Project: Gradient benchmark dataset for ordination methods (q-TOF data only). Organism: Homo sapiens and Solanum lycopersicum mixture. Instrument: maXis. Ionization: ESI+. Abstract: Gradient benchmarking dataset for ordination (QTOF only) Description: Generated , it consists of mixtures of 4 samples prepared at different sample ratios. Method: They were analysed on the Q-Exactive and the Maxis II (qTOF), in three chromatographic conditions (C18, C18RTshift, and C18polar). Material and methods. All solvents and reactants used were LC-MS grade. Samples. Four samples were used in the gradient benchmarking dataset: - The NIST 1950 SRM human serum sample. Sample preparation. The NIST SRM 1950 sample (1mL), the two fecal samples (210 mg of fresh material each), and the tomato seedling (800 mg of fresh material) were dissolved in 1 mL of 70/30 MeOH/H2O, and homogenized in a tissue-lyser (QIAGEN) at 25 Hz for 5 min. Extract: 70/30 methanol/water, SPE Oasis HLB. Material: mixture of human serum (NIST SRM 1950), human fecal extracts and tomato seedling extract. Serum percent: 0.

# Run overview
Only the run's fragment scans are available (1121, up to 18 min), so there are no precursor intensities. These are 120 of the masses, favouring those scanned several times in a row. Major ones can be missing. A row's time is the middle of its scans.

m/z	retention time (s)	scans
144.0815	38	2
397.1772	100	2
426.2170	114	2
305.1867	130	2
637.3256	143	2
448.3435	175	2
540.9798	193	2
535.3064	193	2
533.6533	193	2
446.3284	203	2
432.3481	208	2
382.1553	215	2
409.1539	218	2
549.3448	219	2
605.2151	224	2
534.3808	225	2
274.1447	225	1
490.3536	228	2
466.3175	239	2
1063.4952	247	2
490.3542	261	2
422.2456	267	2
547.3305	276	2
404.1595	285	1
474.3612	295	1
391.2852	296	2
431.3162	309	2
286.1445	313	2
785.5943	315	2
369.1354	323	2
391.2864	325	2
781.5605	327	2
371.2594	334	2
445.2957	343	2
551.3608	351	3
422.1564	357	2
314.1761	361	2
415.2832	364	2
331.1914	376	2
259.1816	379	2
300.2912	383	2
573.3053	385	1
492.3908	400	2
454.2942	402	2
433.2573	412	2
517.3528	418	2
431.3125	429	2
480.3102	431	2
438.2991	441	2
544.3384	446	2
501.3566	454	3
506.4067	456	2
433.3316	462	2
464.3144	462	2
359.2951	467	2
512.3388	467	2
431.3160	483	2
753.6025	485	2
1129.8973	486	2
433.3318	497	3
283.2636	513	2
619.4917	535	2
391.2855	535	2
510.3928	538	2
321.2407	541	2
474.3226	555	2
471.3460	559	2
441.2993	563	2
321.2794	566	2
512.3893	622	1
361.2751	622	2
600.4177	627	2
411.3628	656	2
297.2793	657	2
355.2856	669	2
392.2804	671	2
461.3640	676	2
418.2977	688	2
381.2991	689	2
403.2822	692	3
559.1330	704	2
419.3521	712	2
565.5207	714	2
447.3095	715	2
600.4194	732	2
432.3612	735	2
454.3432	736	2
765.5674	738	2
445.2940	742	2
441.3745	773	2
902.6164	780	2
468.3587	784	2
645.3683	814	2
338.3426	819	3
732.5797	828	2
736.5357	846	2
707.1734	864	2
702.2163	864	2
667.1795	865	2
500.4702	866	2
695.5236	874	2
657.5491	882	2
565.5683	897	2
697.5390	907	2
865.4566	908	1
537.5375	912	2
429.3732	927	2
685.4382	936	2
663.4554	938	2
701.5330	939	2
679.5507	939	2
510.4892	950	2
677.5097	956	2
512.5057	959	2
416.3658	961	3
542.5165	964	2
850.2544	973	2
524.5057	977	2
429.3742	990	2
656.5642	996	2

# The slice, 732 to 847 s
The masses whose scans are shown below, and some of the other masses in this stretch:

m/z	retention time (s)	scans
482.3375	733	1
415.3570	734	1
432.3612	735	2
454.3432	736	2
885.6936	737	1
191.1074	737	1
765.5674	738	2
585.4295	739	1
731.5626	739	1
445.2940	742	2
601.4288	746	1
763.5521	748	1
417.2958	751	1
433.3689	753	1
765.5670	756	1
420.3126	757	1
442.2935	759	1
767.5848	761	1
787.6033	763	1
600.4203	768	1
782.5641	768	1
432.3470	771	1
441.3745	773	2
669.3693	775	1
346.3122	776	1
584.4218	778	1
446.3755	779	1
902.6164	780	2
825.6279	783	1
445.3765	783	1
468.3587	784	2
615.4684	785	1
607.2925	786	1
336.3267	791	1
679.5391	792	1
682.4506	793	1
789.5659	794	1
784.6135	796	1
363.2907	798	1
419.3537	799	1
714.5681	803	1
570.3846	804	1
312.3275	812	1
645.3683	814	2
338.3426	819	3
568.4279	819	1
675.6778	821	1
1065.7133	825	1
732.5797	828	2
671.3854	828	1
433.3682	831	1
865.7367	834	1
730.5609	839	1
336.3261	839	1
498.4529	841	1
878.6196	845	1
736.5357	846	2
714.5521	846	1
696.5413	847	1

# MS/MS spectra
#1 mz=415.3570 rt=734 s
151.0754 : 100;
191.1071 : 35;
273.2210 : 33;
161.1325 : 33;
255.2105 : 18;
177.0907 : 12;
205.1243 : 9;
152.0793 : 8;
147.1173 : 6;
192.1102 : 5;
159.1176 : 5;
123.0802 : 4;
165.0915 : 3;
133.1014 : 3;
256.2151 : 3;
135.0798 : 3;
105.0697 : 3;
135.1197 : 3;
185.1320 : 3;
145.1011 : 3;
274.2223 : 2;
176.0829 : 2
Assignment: Tentative composition C28H47O2+. Likely class: Prenol lipids.
Annotated peaks: 273.2210: C19H29O+; 255.2105: C19H27+; 191.1071: C12H15O2+; 177.0907: C11H13O2+; 161.1325: C12H17+; 159.1176: C12H15+; 151.0754: C9H11O2+; 147.1173: C11H15+
Ranked candidates for C28H46O2 [M+H]+: CC(C)=CCCC(C)CCCC(C)CCCC1(C)CCc2cc(O)c(C)c(C)c2O1 (0.23); CC(C)=CCCC(C)CCCC(C)CCCC1(C)CCc2c(C)c(O)cc(C)c2O1 (0.13); not listed (0.64)

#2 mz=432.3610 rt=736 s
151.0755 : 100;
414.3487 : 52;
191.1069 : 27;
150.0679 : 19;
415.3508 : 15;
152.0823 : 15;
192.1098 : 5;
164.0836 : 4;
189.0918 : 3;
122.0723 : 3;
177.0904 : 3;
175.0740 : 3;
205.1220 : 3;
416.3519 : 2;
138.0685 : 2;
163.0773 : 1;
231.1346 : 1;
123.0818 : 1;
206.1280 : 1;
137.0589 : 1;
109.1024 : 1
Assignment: Precursor loses H2O to 414.3487. Ranked ion formulas (unconfirmed): C24H51NO3P+ 0.25; C26H46N3O2+ 0.14. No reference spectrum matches.

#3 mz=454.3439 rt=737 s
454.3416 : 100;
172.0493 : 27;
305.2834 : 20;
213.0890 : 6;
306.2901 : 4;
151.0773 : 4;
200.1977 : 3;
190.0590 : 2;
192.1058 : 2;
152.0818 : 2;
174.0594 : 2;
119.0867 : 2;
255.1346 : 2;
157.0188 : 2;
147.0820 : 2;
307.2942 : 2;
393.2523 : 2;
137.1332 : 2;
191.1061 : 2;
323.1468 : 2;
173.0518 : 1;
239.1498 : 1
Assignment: Low-mass fragments fit 152.0818 C7H10N3O+, 137.1332 C10H17+. No confident formula. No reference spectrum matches.

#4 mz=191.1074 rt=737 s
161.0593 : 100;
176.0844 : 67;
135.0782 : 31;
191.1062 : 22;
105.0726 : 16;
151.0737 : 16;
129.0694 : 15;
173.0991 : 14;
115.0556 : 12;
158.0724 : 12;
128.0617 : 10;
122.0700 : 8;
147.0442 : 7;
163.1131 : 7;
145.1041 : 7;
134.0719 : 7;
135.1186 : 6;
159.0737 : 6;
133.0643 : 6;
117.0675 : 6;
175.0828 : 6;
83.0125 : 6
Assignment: Tentative composition C12H15O2+. Possibly formed in the source.

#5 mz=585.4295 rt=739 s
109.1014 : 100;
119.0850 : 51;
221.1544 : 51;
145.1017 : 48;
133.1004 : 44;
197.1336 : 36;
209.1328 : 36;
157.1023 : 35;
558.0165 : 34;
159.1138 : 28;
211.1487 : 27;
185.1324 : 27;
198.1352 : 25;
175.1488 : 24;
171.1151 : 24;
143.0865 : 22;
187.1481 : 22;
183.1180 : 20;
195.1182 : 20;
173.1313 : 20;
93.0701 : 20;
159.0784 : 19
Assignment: Ion C40H57O3+, likely [M+H]+ of C40H56O3; structure open. Likely class: Prenol lipids.
Annotated peaks: 221.1544: C14H21O2+; 211.1487: C16H19+; 209.1328: C16H17+; 197.1336: C15H17+; 187.1481: C14H19+; 185.1324: C14H17+; 183.1180: C14H15+; 175.1488: C13H19+; 157.1023: C12H13+; 145.1017: C11H13+; 143.0865: C11H11+; 133.1004: C10H13+; 119.0850: C9H11+; 109.1014: C8H13+; 93.0701: C7H9+
Ranked candidates for C40H56O3 [M+H]+: Antheraxanthin, CC(C=CC=C(C)C=CC1=C(C)CC(O)CC1(C)C)=CC=CC=C(C)C=CC=C(C)C=CC12OC1(C)CC(O)CC2(C)C (0.24); capsanthin, CC(C=CC=C(C)C=CC(=O)C1(C)CC(O)CC1(C)C)=CC=CC=C(C)C=CC=C(C)C=CC1=C(C)CC(O)CC1(C)C (0.21); CC(=O)CCCC(C)(C)C(=O)C=CC(C)=CC=CC(C)=CC=CC=C(C)C=CC=C(C)C=CC12OC1(C)CCCC2(C)C (0.04); not listed (0.51)

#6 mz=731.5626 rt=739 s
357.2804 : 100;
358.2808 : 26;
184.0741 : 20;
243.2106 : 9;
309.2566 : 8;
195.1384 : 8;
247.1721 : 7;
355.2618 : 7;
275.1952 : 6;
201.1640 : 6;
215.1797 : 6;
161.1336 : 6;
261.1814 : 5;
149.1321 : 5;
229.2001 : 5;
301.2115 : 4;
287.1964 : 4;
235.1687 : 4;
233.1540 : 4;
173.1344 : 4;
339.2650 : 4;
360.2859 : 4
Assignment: Ion C48H75O5+, likely [M+H]+ of C48H74O5; structure open. A better scan would help confirm this.
Annotated peaks: 357.2804: C24H37O2+; 355.2618: C24H35O2+; 309.2566: C23H33+; 243.2106: C18H27+; 235.1687: C15H23O2+; 233.1540: C15H21O2+; 215.1797: C16H23+; 201.1640: C15H21+; 195.1384: C12H19O2+; 161.1336: C12H17+; 149.1321: C11H17+
Ranked candidates for C48H74O5 [M+H]+: CCC=CCC=CCC=CCC=CCC=CCC=CCCCCC(=O)OC1CCC2(C)C(CCC3C2CC(O)C2(C)C(C(C)CCC(=O)O)CCC32)C1 (0.31); not listed (0.69)

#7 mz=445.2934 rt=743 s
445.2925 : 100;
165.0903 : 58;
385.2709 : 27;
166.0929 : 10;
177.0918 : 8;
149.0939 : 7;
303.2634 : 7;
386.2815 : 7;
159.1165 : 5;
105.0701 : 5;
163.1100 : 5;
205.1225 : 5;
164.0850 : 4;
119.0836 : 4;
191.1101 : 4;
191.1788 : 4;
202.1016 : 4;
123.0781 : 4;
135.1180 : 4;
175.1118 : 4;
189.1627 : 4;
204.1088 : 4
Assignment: Tentative composition C25H42NaO5+. A better scan would help confirm this.
Annotated peaks: 445.2925: C25H42NaO5+ precursor; 385.2709: C23H38NaO3+ (C2H4O2 lost); 205.1225: C13H17O2+; 191.1788: C14H23+; 177.0918: C11H13O2+; 175.1118: C12H15O+; 165.0903: C10H13O2+; 163.1100: C9H16NaO+; 159.1165: C12H15+; 149.0939: C8H14NaO+; 123.0781: C6H12NaO+; 105.0701: C8H9+

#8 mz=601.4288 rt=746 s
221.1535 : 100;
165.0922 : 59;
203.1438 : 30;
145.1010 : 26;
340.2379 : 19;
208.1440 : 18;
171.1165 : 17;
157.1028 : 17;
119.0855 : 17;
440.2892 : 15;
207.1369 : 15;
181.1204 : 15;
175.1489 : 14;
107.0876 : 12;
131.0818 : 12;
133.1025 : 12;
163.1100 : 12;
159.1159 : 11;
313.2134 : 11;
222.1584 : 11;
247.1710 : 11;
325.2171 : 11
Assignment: Low-mass fragments fit 171.1165 C13H15+, 145.1010 C11H13+, 131.0818 C5H11N2O2+, 119.0855 C9H11+. No confident formula. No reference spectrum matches.

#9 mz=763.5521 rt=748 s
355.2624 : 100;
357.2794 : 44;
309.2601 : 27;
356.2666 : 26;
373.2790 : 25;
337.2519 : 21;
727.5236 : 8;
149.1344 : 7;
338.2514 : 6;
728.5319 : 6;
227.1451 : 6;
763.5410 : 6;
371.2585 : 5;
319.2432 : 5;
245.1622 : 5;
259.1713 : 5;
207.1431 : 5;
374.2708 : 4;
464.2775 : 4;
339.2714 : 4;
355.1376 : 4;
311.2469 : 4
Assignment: Tentative composition C48H75O7+. Likely class: Steroids and steroid derivatives.
Annotated peaks: 371.2585: C24H35O3+; 357.2794: C24H37O2+; 355.2624: C24H35O2+; 337.2519: C24H33O+; 319.2432: C24H31+

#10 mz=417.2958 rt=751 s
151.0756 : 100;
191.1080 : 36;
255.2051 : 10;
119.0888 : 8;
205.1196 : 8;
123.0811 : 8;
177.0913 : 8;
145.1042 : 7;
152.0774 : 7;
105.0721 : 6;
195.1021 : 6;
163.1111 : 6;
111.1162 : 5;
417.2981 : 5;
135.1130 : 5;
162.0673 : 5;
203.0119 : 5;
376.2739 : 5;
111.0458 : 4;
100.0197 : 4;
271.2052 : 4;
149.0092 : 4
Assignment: Low-mass fragments fit 123.0811 C8H11O+, 111.1162 C8H15+. No confident formula. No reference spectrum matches.

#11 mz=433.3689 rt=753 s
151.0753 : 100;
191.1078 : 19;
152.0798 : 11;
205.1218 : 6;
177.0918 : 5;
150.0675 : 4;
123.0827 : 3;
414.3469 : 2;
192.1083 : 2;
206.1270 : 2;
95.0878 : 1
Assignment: Ion C28H49O3+, likely [M+H]+ of C28H48O3; structure open.
Annotated peaks: 205.1218: C13H17O2+; 191.1078: C12H15O2+; 177.0918: C11H13O2+; 151.0753: C9H11O2+

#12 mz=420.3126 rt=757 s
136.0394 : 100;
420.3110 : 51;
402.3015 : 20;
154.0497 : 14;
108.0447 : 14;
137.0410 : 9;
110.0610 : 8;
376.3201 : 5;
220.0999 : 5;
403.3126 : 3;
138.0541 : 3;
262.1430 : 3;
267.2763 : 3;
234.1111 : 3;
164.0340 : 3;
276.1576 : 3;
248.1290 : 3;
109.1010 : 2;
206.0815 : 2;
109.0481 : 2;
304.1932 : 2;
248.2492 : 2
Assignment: The ion is C25H42NO4+. Likely class: Benzene and substituted derivatives.
Annotated peaks: 420.3110: C25H42NO4+ precursor; 402.3015: C25H40NO3+ (H2O lost); 376.3201: C24H42NO2+ (CO2 lost); 154.0497: C7H8NO3+; 136.0394: C7H6NO2+; 110.0610: C6H8NO+; 108.0447: C6H6NO+

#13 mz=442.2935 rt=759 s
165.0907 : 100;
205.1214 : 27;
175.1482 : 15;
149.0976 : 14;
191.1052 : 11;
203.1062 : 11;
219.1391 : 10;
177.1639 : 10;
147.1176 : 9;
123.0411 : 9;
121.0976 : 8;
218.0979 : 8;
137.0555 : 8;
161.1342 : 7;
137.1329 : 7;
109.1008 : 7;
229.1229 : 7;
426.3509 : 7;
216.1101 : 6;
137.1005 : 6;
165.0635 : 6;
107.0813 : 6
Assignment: [M+Na]+ of C25H41NO4; probably 2-hydroxy-5-(octadecanoylamino)benzoic acid, CCCCCCCCCCCCCCCCCC(=O)Nc1ccc(O)c(C(=O)O)c1 or a near isomer. Likely class: Benzene and substituted derivatives. Another ion of the same compound would help confirm this.
Annotated peaks: 229.1229: C15H17O2+; 219.1391: C14H19O2+; 205.1214: C13H17O2+; 203.1062: C13H15O2+; 191.1052: C10H16NaO2+; 177.1639: C13H21+; 175.1482: C13H19+; 165.0907: C10H13O2+; 147.1176: C11H15+; 137.1329: C10H17+; 123.0411: C5H8NaO2+; 109.1008: C8H13+

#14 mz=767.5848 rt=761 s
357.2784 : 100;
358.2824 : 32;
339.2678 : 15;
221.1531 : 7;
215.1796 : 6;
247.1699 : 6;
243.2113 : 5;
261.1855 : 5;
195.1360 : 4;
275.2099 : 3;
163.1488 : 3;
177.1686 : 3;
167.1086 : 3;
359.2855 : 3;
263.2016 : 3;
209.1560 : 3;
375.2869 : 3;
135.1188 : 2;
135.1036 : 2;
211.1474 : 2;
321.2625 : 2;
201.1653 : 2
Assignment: Ion C48H79O7+, likely [M+H]+ of C48H78O7; structure open. Likely class: Steroids and steroid derivatives.
Annotated peaks: 357.2784: C24H37O2+; 339.2678: C24H35O+; 261.1855: C17H25O2+; 247.1699: C16H23O2+; 243.2113: C18H27+; 221.1531: C14H21O2+; 215.1796: C16H23+
Ranked candidates for C48H78O7 [M+H]+: CC(CCC(=O)OC1CCC2(C)C(C1)CC(O)C1C2CCC2(C)C(C(C)CCC(=O)O)CCC12)C1CCC2C3C(O)CC4CC(O)CCC4(C)C3CCC12C (0.12); CC(CCC(=O)OC1CCC2(C)C(CCC3C2CC(O)C2(C)C(C(C)CCC(=O)O)CCC32)C1)C1CCC2C3CCC4CC(O)CCC4(C)C3CC(O)C12C (0.08); CC(CCC(=O)O)C1CCC2C3C(O)CC4CC(OC(=O)CCC(C)C5CCC6C7CCC8CC(O)CCC8(C)C7CC(O)C56C)CCC4(C)C3CCC12C (0.03); CC(CCC(=O)OC1CCC2(C)C(C1)CC(O)C1C2CCC2(C)C(C(C)CCC(=O)O)CCC12)C1CCC2C3CC(O)C4CC(O)CCC4(C)C3CCC12C (0.03); CC(CCC(=O)OC1CC2CC(O)CCC2(C)C2CCC3(C)C(C(C)CCC(=O)O)CCC3C12)C1CCC2C3C(O)CC4CC(O)CCC4(C)C3CCC12C (0.03); not listed (0.71)

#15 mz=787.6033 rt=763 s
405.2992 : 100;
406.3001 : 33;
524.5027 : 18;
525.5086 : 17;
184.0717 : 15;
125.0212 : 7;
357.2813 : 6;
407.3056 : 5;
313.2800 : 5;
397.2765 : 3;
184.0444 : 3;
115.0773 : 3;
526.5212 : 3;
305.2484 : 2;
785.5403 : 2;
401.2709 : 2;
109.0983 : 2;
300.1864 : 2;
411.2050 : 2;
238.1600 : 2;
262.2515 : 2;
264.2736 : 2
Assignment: Tentative composition C46H84NaO8+. Another ion of the same compound would help confirm this.
Annotated peaks: 125.0212: C4H6NaO3+

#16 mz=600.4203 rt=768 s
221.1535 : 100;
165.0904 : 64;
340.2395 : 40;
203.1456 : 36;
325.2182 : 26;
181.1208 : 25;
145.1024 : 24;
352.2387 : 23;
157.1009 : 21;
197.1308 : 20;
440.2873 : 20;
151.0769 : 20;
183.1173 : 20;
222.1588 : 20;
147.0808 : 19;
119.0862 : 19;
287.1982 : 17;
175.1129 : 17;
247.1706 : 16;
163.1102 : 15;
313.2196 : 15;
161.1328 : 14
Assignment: Low-mass fragments fit 161.1328 C12H17+, 157.1009 C12H13+, 119.0862 C9H11+. No confident formula. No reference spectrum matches.

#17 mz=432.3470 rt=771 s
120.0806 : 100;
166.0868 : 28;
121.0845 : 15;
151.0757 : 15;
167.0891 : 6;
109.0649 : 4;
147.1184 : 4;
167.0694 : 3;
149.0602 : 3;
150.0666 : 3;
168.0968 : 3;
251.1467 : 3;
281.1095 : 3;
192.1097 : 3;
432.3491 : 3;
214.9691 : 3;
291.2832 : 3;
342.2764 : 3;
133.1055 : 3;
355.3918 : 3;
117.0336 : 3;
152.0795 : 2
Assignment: [M+H]+ of C27H45NO3; a weak lead is N-Stearoyl phenylalanine, CCCCCCCCCCCCCCCCCC(=O)NC(Cc1ccccc1)C(=O)O or something close to it. A better scan would help confirm this.
Annotated peaks: 432.3491: C27H46NO3+ precursor; 166.0868: C9H12NO2+; 151.0757: C9H11O2+; 120.0806: C8H10N+; 109.0649: C7H9O+

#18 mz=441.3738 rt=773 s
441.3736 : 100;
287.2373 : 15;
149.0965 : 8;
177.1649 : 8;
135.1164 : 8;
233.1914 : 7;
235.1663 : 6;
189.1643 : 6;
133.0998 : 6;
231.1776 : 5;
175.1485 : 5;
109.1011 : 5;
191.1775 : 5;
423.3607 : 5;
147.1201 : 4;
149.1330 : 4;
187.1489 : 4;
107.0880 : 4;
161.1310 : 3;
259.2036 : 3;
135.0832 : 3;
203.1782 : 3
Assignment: [M+H]+ of C30H48O2; a weak lead is 11-oxo-alpha-amyrin, CC1CCC2(C)CCC3(C)C(=CC(=O)C4C5(C)CCC(O)C(C)(C)C5CCC43C)C2C1C or something close to it. Likely class: Prenol lipids.
Annotated peaks: 441.3736: C30H49O2+ precursor; 423.3607: C30H47O+ (H2O lost); 287.2373: C20H31O+; 233.1914: C16H25O+; 189.1643: C14H21+; 187.1489: C14H19+; 177.1649: C13H21+; 175.1485: C13H19+; 149.1330: C11H17+; 149.0965: C10H13O+; 135.1164: C10H15+; 109.1011: C8H13+
Ranked candidates for C30H48O2 [M+H]+: 11-oxo-alpha-amyrin, CC1CCC2(C)CCC3(C)C(=CC(=O)C4C5(C)CCC(O)C(C)(C)C5CCC43C)C2C1C (0.23); 11-oxo-beta-amyrin, CC1(C)CCC2(C)CCC3(C)C(=CC(=O)C4C5(C)CCC(O)C(C)(C)C5CCC43C)C2C1 (0.14); not listed (0.63)

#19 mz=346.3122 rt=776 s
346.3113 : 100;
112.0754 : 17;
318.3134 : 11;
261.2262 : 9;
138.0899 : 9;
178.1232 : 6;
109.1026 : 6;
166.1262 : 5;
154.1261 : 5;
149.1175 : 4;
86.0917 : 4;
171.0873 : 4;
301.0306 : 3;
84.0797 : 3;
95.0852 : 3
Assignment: Tentative composition C23H40NO+.

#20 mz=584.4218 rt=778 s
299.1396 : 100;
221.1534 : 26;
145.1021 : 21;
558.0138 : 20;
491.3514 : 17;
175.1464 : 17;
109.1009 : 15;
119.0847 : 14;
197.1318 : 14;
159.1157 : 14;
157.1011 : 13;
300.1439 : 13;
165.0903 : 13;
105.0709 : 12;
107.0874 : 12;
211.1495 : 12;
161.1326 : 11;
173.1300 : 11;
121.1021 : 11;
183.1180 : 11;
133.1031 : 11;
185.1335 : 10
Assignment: Low-mass fragments fit 161.1326 C12H17+, 157.1011 C12H13+, 145.1021 C11H13+, 121.1021 C9H13+, 109.1009 C8H13+. No confident formula. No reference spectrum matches.

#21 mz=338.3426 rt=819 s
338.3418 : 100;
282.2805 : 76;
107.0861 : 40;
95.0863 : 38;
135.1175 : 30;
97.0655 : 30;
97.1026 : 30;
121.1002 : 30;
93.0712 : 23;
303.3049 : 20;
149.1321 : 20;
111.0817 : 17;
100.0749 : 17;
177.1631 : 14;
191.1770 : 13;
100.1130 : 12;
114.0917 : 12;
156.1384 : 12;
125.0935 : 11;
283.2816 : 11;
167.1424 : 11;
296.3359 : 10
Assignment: The ion is C22H44NO+.
Annotated peaks: 338.3418: C22H44NO+ precursor; 303.3049: C22H39+ (H2O + NH3 lost); 282.2805: C18H36NO+ (C4H8 lost); 177.1631: C13H21+; 167.1424: C11H19O+; 156.1384: C9H18NO+; 149.1321: C11H17+; 135.1175: C10H15+; 114.0917: C6H12NO+; 107.0861: C8H11+; 100.1130: C6H14N+; 100.0749: C5H10NO+; 97.0655: C6H9O+; 95.0863: C7H11+

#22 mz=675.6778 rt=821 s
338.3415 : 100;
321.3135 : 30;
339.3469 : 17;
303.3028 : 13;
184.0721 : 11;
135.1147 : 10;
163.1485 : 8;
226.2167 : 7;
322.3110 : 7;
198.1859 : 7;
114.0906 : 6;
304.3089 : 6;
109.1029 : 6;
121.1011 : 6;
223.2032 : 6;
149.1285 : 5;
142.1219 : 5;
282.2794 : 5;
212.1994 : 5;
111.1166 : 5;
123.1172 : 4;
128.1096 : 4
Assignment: The ion is C44H87N2O2+. Likely class: Fatty Acyls.
Annotated peaks: 338.3415: C22H44NO+; 322.3110: C21H40NO+; 282.2794: C18H36NO+; 226.2167: C14H28NO+; 198.1859: C12H24NO+; 163.1485: C12H19+; 149.1285: C6H17N2O2+; 142.1219: C8H16NO+; 123.1172: C9H15+; 121.1011: C9H13+; 114.0906: C6H12NO+; 111.1166: C8H15+

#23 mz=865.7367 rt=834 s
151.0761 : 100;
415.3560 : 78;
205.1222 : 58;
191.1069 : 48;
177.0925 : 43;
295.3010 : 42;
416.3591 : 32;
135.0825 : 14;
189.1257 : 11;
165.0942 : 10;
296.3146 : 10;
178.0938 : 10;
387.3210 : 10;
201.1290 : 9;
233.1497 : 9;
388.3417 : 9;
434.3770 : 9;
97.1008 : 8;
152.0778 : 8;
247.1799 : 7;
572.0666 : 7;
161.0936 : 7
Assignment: The ion is C56H97O6+. Likely class: Prenol lipids.
Annotated peaks: 415.3560: C28H47O2+; 295.3010: C20H39O+; 205.1222: C13H17O2+; 191.1069: C12H15O2+; 151.0761: C9H11O2+; 97.1008: C7H13+
Ranked candidates for C28H48O3 [2M+H]+: 13'-Hydroxy-gamma-tocopherol, Cc1c(O)cc2c(c1C)OC(C)(CCCC(C)CCCC(C)CCCC(C)CO)CC2 (0.10); CC1=C(C)C2(O)OC(C)(CCCC(C)CCCC(C)CCCC(C)C)CCC2=CC1=O (0.05); Cc1cc(O)c(C)c2c1OC(C)(CCCC(C)CCCC(C)CCCC(C)CO)CC2 (in silico) (0.04); not listed (0.81)

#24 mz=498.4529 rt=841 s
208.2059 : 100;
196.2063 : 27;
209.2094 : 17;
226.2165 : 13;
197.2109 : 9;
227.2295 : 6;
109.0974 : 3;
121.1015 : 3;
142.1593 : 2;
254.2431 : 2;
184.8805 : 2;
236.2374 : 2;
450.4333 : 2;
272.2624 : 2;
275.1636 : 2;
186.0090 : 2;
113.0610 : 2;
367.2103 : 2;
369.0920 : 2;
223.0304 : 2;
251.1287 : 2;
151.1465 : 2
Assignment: The ion is C30H60NO4+.
Annotated peaks: 226.2165: C14H28NO+; 208.2059: C14H26N+; 196.2063: C13H26N+

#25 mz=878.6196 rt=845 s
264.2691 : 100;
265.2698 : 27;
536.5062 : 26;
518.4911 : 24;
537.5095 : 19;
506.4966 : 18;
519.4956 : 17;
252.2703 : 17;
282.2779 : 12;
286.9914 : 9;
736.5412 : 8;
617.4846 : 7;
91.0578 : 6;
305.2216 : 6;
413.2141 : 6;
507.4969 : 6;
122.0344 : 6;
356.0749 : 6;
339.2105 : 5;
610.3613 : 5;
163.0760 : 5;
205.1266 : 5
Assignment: Tentatively the lipid Hex2Cer 34:1;O3 (C46H87NO14, [M+H]+). A better scan would help confirm this.
Annotated peaks: 536.5062: C34H66NO3+; 518.4911: C34H64NO2+; 339.2105: C26H27+; 282.2779: C18H36NO+; 264.2691: C18H34N+; 163.0760: C10H11O2+

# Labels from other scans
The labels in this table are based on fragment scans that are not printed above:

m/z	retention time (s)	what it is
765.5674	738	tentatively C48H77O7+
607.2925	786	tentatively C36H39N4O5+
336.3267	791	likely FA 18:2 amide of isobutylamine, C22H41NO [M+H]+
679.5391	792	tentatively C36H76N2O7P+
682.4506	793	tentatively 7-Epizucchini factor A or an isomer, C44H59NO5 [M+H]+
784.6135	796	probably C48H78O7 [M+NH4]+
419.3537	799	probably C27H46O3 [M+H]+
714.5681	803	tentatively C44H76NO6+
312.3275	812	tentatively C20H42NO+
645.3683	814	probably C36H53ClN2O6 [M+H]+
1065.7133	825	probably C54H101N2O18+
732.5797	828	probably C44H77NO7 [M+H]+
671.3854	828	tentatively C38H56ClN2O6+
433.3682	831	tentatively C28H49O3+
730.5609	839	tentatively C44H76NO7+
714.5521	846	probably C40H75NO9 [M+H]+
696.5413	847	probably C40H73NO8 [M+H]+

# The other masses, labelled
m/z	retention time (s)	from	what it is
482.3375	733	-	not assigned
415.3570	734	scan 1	tentatively C28H47O2+
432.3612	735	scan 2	not assigned
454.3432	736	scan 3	not assigned
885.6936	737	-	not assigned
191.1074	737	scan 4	tentatively C12H15O2+
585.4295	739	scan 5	probably C40H56O3 [M+H]+
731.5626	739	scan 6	probably C48H74O5 [M+H]+
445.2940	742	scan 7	tentatively C25H42NaO5+
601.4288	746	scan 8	not assigned
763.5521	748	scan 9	tentatively C48H75O7+
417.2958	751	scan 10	not assigned
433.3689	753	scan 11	probably C28H48O3 [M+H]+
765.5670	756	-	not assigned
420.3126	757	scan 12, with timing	probably [M+H]+ of the molecule that gives 442.2935 (likely 2-hydroxy-5-(octadecanoylamino)benzoic acid or an isomer)
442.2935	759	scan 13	likely 2-hydroxy-5-(octadecanoylamino)benzoic acid or an isomer, C25H41NO4 [M+Na]+
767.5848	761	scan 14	probably C48H78O7 [M+H]+
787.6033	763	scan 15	tentatively C46H84NaO8+
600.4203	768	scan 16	not assigned
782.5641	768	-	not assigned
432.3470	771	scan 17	tentatively N-Stearoyl phenylalanine or an isomer, C27H45NO3 [M+H]+
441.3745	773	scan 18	tentatively 11-oxo-alpha-amyrin or an isomer, C30H48O2 [M+H]+
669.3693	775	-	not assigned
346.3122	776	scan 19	tentatively C23H40NO+
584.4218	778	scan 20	not assigned
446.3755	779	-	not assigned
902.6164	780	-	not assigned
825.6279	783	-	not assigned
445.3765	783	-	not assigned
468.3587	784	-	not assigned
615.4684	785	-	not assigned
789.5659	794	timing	probably [M+Na]+ of the molecule that gives 784.6135 (C48H78O7)
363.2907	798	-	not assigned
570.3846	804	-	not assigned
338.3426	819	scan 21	C22H44NO+
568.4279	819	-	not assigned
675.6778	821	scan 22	C44H87N2O2+
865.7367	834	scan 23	C56H97O6+
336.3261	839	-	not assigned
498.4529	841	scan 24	C30H60NO4+
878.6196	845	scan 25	tentatively Hex2Cer 34:1;O3, C46H87NO14 [M+H]+
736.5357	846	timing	probably [M+Na]+ of the molecule that gives 714.5521 (C40H75NO9)

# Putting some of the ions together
- At 759 s, 2 masses probably come from one molecule, likely 2-hydroxy-5-(octadecanoylamino)benzoic acid or an isomer (C25H41NO4): 442.2935 [M+Na]+ and 420.3126 [M+H]+.
- At 796 s, 2 masses probably come from one molecule, C48H78O7: 784.6135 [M+NH4]+ and 789.5659 [M+Na]+.
- At 846 s, 2 masses probably come from one molecule, C40H75NO9: 714.5521 [M+H]+ and 736.5357 [M+Na]+.